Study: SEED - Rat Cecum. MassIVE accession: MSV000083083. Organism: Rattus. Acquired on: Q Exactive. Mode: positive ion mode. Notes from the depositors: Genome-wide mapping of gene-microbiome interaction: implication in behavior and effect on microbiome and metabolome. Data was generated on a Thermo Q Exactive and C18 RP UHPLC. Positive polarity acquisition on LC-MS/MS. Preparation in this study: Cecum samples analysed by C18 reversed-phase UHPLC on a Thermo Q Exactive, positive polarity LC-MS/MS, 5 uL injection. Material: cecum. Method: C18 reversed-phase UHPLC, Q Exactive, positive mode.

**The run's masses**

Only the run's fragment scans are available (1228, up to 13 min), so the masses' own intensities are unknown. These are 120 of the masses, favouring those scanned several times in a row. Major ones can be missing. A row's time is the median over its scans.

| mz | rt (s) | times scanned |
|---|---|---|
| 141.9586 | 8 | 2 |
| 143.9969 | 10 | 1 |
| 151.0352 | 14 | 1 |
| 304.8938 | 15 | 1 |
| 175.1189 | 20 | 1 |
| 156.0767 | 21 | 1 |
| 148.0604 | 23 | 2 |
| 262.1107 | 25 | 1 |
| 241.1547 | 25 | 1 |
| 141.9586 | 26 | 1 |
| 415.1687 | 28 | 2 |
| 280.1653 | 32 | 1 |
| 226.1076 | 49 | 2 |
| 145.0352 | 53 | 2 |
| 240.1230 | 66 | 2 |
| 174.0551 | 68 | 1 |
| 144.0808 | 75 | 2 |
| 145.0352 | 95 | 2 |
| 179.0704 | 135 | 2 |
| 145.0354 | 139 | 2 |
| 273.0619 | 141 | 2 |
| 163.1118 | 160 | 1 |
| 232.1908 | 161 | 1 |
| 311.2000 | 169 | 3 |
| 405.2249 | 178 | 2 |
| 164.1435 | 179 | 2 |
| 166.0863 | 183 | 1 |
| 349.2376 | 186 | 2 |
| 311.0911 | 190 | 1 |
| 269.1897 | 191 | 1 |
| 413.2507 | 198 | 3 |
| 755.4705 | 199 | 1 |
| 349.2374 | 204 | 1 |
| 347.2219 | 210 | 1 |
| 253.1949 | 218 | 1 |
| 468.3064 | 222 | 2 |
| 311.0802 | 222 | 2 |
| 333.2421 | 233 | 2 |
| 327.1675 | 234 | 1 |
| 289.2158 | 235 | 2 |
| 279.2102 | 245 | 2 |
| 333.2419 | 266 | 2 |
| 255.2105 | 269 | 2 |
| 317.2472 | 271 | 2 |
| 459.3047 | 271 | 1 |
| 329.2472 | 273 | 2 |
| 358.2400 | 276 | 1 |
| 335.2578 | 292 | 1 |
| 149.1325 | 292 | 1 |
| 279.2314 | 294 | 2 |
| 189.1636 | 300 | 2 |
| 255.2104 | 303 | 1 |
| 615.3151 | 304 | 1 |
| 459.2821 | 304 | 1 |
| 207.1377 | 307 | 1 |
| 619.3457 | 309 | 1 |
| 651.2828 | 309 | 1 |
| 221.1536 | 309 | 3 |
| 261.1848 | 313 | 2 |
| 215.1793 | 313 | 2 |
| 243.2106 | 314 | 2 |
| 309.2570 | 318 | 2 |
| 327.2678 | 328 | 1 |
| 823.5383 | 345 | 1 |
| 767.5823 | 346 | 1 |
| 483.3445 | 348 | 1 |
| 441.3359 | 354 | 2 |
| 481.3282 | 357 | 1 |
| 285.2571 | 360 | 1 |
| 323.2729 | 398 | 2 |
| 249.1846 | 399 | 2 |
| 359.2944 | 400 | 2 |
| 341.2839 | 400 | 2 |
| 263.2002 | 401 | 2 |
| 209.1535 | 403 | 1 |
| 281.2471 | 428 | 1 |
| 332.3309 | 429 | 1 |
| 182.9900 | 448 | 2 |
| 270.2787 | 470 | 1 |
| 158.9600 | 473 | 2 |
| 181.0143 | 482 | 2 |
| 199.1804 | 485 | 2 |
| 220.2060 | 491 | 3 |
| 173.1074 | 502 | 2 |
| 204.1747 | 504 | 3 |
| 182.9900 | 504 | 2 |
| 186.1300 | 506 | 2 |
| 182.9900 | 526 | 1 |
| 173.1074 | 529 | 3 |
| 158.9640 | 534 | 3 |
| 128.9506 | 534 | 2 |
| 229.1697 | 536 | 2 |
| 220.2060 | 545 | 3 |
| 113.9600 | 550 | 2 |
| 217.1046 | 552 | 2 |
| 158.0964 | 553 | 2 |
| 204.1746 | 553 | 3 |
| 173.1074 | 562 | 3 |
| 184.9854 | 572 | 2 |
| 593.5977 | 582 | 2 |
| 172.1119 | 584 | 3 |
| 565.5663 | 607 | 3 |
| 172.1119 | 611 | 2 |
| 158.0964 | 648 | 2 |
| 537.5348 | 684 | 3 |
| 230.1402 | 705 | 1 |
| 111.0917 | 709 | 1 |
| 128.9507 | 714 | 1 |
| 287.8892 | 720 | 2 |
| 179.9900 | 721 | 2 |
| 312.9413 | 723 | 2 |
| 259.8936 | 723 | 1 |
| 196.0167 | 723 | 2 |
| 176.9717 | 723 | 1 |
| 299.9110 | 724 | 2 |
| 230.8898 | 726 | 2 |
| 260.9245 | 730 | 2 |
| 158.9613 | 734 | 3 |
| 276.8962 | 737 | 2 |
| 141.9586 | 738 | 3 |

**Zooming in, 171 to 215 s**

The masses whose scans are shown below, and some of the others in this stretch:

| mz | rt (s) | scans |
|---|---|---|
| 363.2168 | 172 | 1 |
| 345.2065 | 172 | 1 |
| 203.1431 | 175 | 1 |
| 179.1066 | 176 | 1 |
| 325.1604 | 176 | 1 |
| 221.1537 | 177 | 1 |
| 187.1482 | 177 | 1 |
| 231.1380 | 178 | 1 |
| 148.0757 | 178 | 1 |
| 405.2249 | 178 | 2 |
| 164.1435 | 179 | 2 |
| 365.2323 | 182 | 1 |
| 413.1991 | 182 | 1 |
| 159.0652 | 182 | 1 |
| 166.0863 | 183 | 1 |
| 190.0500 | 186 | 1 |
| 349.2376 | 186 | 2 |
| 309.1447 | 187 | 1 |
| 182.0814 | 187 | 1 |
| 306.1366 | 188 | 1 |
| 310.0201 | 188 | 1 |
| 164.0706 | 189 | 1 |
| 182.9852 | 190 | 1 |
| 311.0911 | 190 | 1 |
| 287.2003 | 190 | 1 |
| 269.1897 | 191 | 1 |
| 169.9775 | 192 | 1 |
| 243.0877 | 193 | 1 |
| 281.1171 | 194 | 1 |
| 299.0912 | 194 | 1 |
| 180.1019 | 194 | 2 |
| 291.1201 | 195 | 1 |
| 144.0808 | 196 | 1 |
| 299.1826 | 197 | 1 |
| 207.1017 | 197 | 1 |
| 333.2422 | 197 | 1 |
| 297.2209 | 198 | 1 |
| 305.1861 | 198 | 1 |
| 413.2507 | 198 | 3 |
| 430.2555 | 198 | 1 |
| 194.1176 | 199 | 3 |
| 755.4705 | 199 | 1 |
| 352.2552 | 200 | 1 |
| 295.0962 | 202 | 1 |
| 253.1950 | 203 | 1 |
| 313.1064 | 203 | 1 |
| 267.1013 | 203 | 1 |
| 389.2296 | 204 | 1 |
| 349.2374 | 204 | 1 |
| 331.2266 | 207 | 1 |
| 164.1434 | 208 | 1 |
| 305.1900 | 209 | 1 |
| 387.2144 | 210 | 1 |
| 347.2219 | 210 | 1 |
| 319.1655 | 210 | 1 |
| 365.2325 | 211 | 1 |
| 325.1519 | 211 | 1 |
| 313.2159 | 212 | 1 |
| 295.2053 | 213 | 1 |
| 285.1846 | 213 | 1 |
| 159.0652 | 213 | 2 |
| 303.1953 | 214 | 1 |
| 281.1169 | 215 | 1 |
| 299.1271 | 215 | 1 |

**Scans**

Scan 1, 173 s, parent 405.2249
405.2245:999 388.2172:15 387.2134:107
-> C21H34NaO6+; most likely C21H34O6 as [M+Na]+. No structure assigned. Confidence 0.98.
Possible structures for C21H34O6 [M+Na]+ (probability):
Sarcostin, CC(O)C1(O)CCC2(O)C3(O)CC=C4CC(O)CCC4(C)C3CC(O)C12C: 16%
CC(O)C1(O)CCC2(O)C3CC=C4CC(O)CCC4(C)C3C(O)C2(O)C1C: 3%
other: 81%
Peak assignments:
387.2134 = C21H32NaO5+
405.2245 = C21H34NaO6+ (precursor)

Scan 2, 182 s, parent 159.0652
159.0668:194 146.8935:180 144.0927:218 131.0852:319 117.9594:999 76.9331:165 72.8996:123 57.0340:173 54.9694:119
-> Tentative composition C7H11O4+. A better scan would help confirm this.

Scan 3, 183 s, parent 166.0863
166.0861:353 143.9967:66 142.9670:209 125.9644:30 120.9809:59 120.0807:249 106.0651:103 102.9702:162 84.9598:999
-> The ion is C9H12NO2+. Some main peaks are unassigned, so the spectrum may be mixed.

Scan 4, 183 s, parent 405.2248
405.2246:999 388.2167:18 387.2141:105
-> C21H34NaO6+; most likely C21H34O6 as [M+Na]+. No structure assigned. Confidence 0.98.
Possible structures for C21H34O6 [M+Na]+ (probability):
Sarcostin, CC(O)C1(O)CCC2(O)C3(O)CC=C4CC(O)CCC4(C)C3CC(O)C12C: 16%
CC(O)C1(O)CCC2(O)C3CC=C4CC(O)CCC4(C)C3C(O)C2(O)C1C: 3%
other: 81%
Peak assignments:
387.2141 = C21H32NaO5+
405.2246 = C21H34NaO6+ (precursor)

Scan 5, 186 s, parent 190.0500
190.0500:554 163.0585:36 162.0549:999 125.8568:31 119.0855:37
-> C10H8NO3+; most likely C10H7NO3 as [M+H]+. No structure assigned. Confidence 0.88.
Possible structures for C10H7NO3 [M+H]+ (probability):
Kynurenic acid, O=C(O)c1cc(=O)c2ccccc2[nH]1: 38%
(8-hydroxyquinolin-2-yl) formate, O=COc1ccc2cccc(O)c2n1: 7%
other: 55%
Peak assignments:
162.0549 = C9H8NO2+
190.0500 = C10H8NO3+ (precursor)

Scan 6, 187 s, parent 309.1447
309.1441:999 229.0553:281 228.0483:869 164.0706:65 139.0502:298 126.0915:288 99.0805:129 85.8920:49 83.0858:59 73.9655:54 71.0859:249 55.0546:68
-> The ion is C15H21N2O5+. A better scan would help confirm this.

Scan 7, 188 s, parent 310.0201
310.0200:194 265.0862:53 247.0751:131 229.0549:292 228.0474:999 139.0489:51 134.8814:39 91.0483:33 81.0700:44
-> Tentative composition C13H12NO4S2+. Confidence 0.69.
Peak assignments:
228.0474 = C13H10NOS+
229.0549 = C13H11NOS+•
310.0200 = C13H12NO4S2+ (precursor)

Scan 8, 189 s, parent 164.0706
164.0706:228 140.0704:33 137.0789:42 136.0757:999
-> The ion is C9H10NO2+. A better scan would help confirm this. Confidence 0.96.
Peak assignments:
136.0757 = C8H10NO+
164.0706 = C9H10NO2+ (precursor)

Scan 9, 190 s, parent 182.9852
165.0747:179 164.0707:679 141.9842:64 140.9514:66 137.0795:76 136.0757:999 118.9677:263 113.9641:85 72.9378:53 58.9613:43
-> Likely inorganic or metal-containing ion. A better scan would help confirm this. Confidence 0.78.

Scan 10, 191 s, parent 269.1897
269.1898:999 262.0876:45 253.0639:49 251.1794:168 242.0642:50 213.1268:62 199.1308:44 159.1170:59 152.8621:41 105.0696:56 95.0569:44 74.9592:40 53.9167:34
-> Tentative composition C19H25O+.

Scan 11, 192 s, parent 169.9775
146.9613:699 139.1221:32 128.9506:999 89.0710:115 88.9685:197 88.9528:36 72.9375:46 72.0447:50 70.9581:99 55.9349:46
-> Likely inorganic or metal-containing ion. Confidence 0.80.

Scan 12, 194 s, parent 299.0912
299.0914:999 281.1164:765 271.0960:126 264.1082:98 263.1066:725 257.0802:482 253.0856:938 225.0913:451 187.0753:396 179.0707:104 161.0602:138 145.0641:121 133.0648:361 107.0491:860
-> C17H15O5+; most likely C17H14O5 as [M+H]+. No structure assigned. Confidence 0.71.
Peak assignments:
107.0491 = C7H7O+
133.0648 = C9H9O+
145.0641 = C10H9O+
161.0602 = C10H9O2+
179.0707 = C10H11O3+
187.0753 = C12H11O2+
225.0913 = C15H13O2+
253.0856 = C16H13O3+
257.0802 = C15H13O4+
271.0960 = C16H15O4+
299.0914 = C17H15O5+ (precursor)

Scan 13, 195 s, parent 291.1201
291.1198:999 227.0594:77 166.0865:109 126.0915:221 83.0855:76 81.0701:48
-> Tentative composition C14H20NaO5+. A better scan would help confirm this.

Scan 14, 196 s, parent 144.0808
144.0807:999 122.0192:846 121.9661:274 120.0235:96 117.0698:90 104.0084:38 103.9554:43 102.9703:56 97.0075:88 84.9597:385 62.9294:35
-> The ion is C10H10N+. May be an in-source fragment. Some main peaks are unassigned, so the spectrum may be mixed.

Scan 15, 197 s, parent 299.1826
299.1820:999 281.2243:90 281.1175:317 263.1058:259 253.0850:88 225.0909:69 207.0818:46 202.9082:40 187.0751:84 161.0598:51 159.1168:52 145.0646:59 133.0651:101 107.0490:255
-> Fragments with one fitting formula: 159.1168 C12H15+.

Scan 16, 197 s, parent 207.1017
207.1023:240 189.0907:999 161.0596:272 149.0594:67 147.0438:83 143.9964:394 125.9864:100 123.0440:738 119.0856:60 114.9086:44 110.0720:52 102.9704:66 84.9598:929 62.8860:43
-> C12H15O3+; most likely C12H14O3 as [M+H]+. No structure assigned. Confidence 0.81.
Possible structures for C12H14O3 [M+H]+ (probability):
CC12CCC(Cc3cc(O)c(O)cc31)O2: 7%
spiro[3,4-dihydrochromene-2,2'-oxolane]-6-ol, Oc1ccc2c(c1)CCC1(CCCO1)O2: 5%
Bruguierol C, CC12CCC(Cc3cc(O)cc(O)c31)O2: 4%
other: 84%
Peak assignments:
119.0856 = C9H11+
123.0440 = C7H7O2+
147.0438 = C9H7O2+
149.0594 = C9H9O2+
161.0596 = C10H9O2+
189.0907 = C12H13O2+
207.1023 = C12H15O3+ (precursor)

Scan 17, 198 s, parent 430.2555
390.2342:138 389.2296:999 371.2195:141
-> Tentative composition C23H37NNaO5+. Another ion of the same compound would help confirm this. Confidence 0.63.
Peak assignments:
371.2195 = C21H32NaO4+
389.2296 = C21H34NaO5+

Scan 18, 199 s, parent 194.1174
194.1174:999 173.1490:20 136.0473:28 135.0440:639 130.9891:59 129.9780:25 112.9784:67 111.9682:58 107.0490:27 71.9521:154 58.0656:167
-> C11H16NO2+; most likely C11H16NO2 as [M]+. No structure assigned. Confidence 0.81.
Possible structures for C11H16NO2 [M]+ (probability):
(4-carboxyphenyl)methyl-trimethylazanium, C[N+](C)(C)Cc1ccc(C(=O)O)cc1: 48%
(3-carboxyphenyl)methyl-trimethylazanium, C[N+](C)(C)Cc1cccc(C(=O)O)c1: 3%
other: 49%
Peak assignments:
58.0656 = C3H8N+
107.0490 = C7H7O+
135.0440 = C8H7O2+
194.1174 = C11H16NO2+ (precursor)

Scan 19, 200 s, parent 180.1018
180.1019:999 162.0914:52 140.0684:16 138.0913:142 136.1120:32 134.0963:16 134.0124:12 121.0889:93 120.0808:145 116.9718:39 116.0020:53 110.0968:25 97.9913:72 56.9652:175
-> The ion is C10H14NO2+. Confidence 0.99.
Peak assignments:
110.0968 = C7H12N+
120.0808 = C8H10N+
121.0889 = C8H11N+•
134.0963 = C9H12N+
136.1120 = C9H14N+
138.0913 = C8H12NO+
162.0914 = C10H12NO+
180.1019 = C10H14NO2+ (precursor)

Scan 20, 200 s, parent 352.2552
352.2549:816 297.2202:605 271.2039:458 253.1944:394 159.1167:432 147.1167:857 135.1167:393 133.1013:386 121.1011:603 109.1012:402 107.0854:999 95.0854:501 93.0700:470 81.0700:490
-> Fragments with one fitting formula: 147.1167 C11H15+, 135.1167 C10H15+, 133.1013 C10H13+, 121.1011 C9H13+, 109.1012 C8H13+, 107.0854 C8H11+, 95.0854 C7H11+, 93.0700 C7H9+, 81.0700 C6H9+.

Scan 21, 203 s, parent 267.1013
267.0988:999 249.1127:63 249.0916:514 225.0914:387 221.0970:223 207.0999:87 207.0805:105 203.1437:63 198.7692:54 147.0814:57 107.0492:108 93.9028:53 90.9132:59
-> Precursor loses H2O to 249.0916, C2H2O to 225.0914, CH2O2 to 221.0970, C2H4O2 to 207.0805. Fragments with one fitting formula: 107.0492 C7H7O+.

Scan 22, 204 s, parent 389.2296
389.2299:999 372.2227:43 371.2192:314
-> [M+Na]+ of C21H34O5; best candidate, uncertain: Arbaprostil, CCCCCC(C)(O)C=CC1C(O)CC(=O)C1CC=CCCCC(=O)O. Confidence 0.65. Likely class: Fatty Acyls.
Possible structures for C21H34O5 [M+Na]+ (probability):
Arbaprostil, CCCCCC(C)(O)C=CC1C(O)CC(=O)C1CC=CCCCC(=O)O: 65%
Prostaglandin E2 methyl ester, CCCCCC(O)C=CC1C(O)CC(=O)C1CC=CCCCC(=O)OC: 4%
CCCCCC(O)C=CC1C(CCCCCCC(=O)O)=C(C=O)CC1O: 3%
other: 28%
Peak assignments:
371.2192 = C21H32NaO4+
389.2299 = C21H34NaO5+ (precursor)

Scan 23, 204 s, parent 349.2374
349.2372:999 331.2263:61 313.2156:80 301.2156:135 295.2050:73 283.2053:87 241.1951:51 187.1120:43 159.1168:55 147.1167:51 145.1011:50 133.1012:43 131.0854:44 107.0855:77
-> [M+H]+ of C21H32O4; best candidate, uncertain: Alfadolone, CC12CC(=O)C3C(CCC4CC(O)CCC43C)C1CCC2C(=O)CO. Confidence 0.61. Likely class: Steroids and steroid derivatives.
Possible structures for C21H32O4 [M+H]+ (probability):
Alfadolone, CC12CC(=O)C3C(CCC4CC(O)CCC43C)C1CCC2C(=O)CO: 61%
CC(=O)C1(O)CCC2C3CCC4CC(O)CCC4(C)C3C(=O)CC21C: 7%
CC12CCCCC1CCC1C2C2CC3(C(O)O2)C(C(=O)CO)CCC13: 5%
CC12CCC(O)CC1CCC1C2C(=O)CC2(C)C1CCC(=O)C2(C)O: 4%
other: 23%
Peak assignments:
107.0855 = C8H11+
131.0854 = C10H11+
133.1012 = C10H13+
145.1011 = C11H13+
147.1167 = C11H15+
159.1168 = C12H15+
187.1120 = C13H15O+
241.1951 = C18H25+
283.2053 = C20H27O+
295.2050 = C21H27O+
301.2156 = C20H29O2+
313.2156 = C21H29O2+
331.2263 = C21H31O3+
349.2372 = C21H33O4+ (precursor)

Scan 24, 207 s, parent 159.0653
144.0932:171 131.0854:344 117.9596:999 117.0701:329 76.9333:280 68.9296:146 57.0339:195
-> Tentative composition C7H11O4+. A better scan would help confirm this.

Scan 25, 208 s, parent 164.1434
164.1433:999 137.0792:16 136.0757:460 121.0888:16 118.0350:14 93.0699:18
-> The ion is C11H18N+.

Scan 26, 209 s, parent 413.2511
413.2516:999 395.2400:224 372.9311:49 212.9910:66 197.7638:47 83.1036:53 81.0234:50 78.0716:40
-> Precursor loses H2O to 395.2400. Ranked ion formulas (unconfirmed): C20H38NaO7+, score 0.23.

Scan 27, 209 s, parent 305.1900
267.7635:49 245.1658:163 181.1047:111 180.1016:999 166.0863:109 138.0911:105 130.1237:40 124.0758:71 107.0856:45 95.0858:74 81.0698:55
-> Fragments with one fitting formula: 95.0858 C7H11+, 81.0698 C6H9+.

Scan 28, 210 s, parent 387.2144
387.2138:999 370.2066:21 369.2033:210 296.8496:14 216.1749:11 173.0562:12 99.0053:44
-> Tentative composition C21H32NaO5+. A better scan would help confirm this. Confidence 0.89.
Peak assignments:
99.0053 = C2H4NaO3+
369.2033 = C21H30NaO4+
387.2138 = C21H32NaO5+ (precursor)

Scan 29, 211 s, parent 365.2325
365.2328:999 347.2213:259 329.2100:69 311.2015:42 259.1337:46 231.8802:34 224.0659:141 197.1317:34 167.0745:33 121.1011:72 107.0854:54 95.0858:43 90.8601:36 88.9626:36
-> [M+H]+ of C21H32O5; a weak lead is Tetrahydrocortisone, CC12CCC(O)CC1CCC1C2C(=O)CC2(C)C1CCC2(O)C(=O)CO or something close to it. Confidence 0.58. Likely class: Steroids and steroid derivatives.
Possible structures for C21H32O5 [M+H]+ (probability):
Tetrahydrocortisone, CC12CCC(O)CC1CCC1C2C(=O)CC2(C)C1CCC2(O)C(=O)CO: 41%
CC1OC23CCC4CC(O)C(O)CC4(C)C2CC(O3)C2(C)C(=O)CCC12: 5%
CC(=O)C1(O)CCC2C3C(=O)C(O)C4CC(O)CCC4(C)C3CCC21C: 3%
other: 51%
Peak assignments:
95.0858 = C7H11+
107.0854 = C8H11+
121.1011 = C9H13+
197.1317 = C15H17+
311.2015 = C21H27O2+
329.2100 = C21H29O3+
347.2213 = C21H31O4+
365.2328 = C21H33O5+ (precursor)

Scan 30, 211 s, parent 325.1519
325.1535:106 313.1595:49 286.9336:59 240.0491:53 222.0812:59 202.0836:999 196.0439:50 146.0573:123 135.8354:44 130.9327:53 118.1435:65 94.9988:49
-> Tentative composition C17H22N2NaO3+. Confidence 0.66.
Peak assignments:
146.0573 = C7H9NNaO+
202.0836 = C10H13NNaO2+
325.1535 = C17H22N2NaO3+ (precursor)

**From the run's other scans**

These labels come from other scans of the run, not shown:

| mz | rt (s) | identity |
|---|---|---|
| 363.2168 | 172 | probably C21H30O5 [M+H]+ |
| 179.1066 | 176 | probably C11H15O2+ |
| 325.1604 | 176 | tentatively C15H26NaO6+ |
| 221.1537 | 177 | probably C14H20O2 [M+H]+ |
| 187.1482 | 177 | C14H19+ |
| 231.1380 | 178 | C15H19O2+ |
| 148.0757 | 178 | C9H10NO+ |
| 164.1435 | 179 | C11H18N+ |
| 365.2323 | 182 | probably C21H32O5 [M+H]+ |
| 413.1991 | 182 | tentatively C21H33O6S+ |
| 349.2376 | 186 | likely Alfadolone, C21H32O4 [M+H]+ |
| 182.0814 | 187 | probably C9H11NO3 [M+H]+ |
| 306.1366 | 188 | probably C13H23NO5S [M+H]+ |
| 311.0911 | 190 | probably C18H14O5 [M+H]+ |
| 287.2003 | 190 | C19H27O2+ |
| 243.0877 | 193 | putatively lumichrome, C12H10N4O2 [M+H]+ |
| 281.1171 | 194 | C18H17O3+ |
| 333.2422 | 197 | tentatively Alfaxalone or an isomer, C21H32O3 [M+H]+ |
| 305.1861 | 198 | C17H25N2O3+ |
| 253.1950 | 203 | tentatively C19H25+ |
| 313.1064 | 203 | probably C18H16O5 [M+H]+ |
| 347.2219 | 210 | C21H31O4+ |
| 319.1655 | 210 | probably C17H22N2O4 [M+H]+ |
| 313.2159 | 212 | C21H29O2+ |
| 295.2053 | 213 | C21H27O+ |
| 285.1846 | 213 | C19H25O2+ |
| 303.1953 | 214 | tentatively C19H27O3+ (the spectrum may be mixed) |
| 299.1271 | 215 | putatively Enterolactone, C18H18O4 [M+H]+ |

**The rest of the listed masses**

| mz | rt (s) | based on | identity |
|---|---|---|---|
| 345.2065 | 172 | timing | probably [M+H-H2O]+ of the molecule that gives 363.2168 (C21H30O5) |
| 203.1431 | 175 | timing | probably [M+H-H2O]+ of the molecule that gives 221.1537 (C14H20O2) |
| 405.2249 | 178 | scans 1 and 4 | probably C21H34O6 [M+Na]+ |
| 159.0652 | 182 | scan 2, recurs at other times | tentatively C7H11O4+ (perhaps background, or a peak's tail) |
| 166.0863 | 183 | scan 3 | probably C9H12NO2+ (the spectrum may be mixed) |
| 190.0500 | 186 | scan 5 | probably C10H7NO3 [M+H]+ |
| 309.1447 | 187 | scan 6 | probably C15H21N2O5+ |
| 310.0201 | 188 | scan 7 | tentatively C13H12NO4S2+ |
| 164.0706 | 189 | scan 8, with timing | probably [M+H-H2O]+ of the molecule that gives 182.0814 (C9H11NO3) |
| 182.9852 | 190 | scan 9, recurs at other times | probably an inorganic or metal-containing ion (perhaps background, or a peak's tail) |
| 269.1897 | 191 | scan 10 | tentatively C19H25O+ |
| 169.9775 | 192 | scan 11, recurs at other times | probably an inorganic or metal-containing ion (perhaps background, or a peak's tail) |
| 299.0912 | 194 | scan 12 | probably C17H14O5 [M+H]+ |
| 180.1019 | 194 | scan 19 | C10H14NO2+ |
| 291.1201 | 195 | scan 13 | tentatively C14H20NaO5+ |
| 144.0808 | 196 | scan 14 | probably C10H10N+ (the spectrum may be mixed) |
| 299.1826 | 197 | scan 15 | unlabelled |
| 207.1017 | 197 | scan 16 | probably C12H14O3 [M+H]+ |
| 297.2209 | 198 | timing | probably [M+H-2H2O]+ of the molecule that gives 333.2422 (tentatively Alfaxalone or an isomer) |
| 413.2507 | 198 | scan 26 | unlabelled |
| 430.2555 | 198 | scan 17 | tentatively C23H37NNaO5+ |
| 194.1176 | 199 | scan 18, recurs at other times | probably C11H16NO2 [M]+ (perhaps background, or a peak's tail) |
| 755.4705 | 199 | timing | probably [2M+Na]+ of the molecule that gives 389.2296 (tentatively Arbaprostil) |
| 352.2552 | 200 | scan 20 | unlabelled |
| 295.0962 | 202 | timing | probably [M+H-H2O]+ of the molecule that gives 313.1064 (C18H16O5) |
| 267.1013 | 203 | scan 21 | unlabelled |
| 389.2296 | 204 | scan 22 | tentatively Arbaprostil, C21H34O5 [M+Na]+ |
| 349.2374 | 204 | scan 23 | tentatively Alfadolone, C21H32O4 [M+H]+ |
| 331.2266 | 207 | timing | probably [M+H-H2O]+ of the molecule that gives 349.2374 (tentatively Alfadolone) |
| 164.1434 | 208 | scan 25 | probably C11H18N+ |
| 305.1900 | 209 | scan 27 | unlabelled |
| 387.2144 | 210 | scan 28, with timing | probably [M+Na]+ of the molecule that gives 365.2325 (tentatively Tetrahydrocortisone or an isomer) |
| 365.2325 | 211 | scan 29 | tentatively Tetrahydrocortisone or an isomer, C21H32O5 [M+H]+ |
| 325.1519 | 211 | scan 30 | tentatively C17H22N2NaO3+ |
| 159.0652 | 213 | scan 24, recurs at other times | tentatively C7H11O4+ (perhaps background, or a peak's tail) |
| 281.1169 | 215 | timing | probably [M+H-H2O]+ of the molecule that gives 299.1271 (putatively Enterolactone) |

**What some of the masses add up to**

- At 172 s, 2 masses probably come from one molecule, C21H30O5: 363.2168 [M+H]+ and 345.2065 [M+H-H2O]+.
- At 177 s, 2 masses probably come from one molecule, C14H20O2: 221.1537 [M+H]+ and 203.1431 [M+H-H2O]+.
- At 187 s, 2 masses probably come from one molecule, C9H11NO3: 182.0814 [M+H]+ and 164.0706 [M+H-H2O]+.
- At 197 s, 2 masses probably come from one molecule, tentatively Alfaxalone or an isomer (C21H32O3): 333.2422 [M+H]+ and 297.2209 [M+H-2H2O]+.
- At 203 s, 2 masses probably come from one molecule, C18H16O5: 313.1064 [M+H]+ and 295.0962 [M+H-H2O]+.
- At 204 s, 2 masses probably come from one molecule, tentatively Arbaprostil (C21H34O5): 389.2296 [M+Na]+ and 755.4705 [2M+Na]+.
- At 204 s, 2 masses probably come from one molecule, tentatively Alfadolone (C21H32O4): 349.2374 [M+H]+ and 331.2266 [M+H-H2O]+.
- At 211 s, 2 masses probably come from one molecule, tentatively Tetrahydrocortisone or an isomer (C21H32O5): 365.2325 [M+H]+ and 387.2144 [M+Na]+.
- At 215 s, 2 masses probably come from one molecule, putatively Enterolactone (C18H18O4): 299.1271 [M+H]+ and 281.1169 [M+H-H2O]+.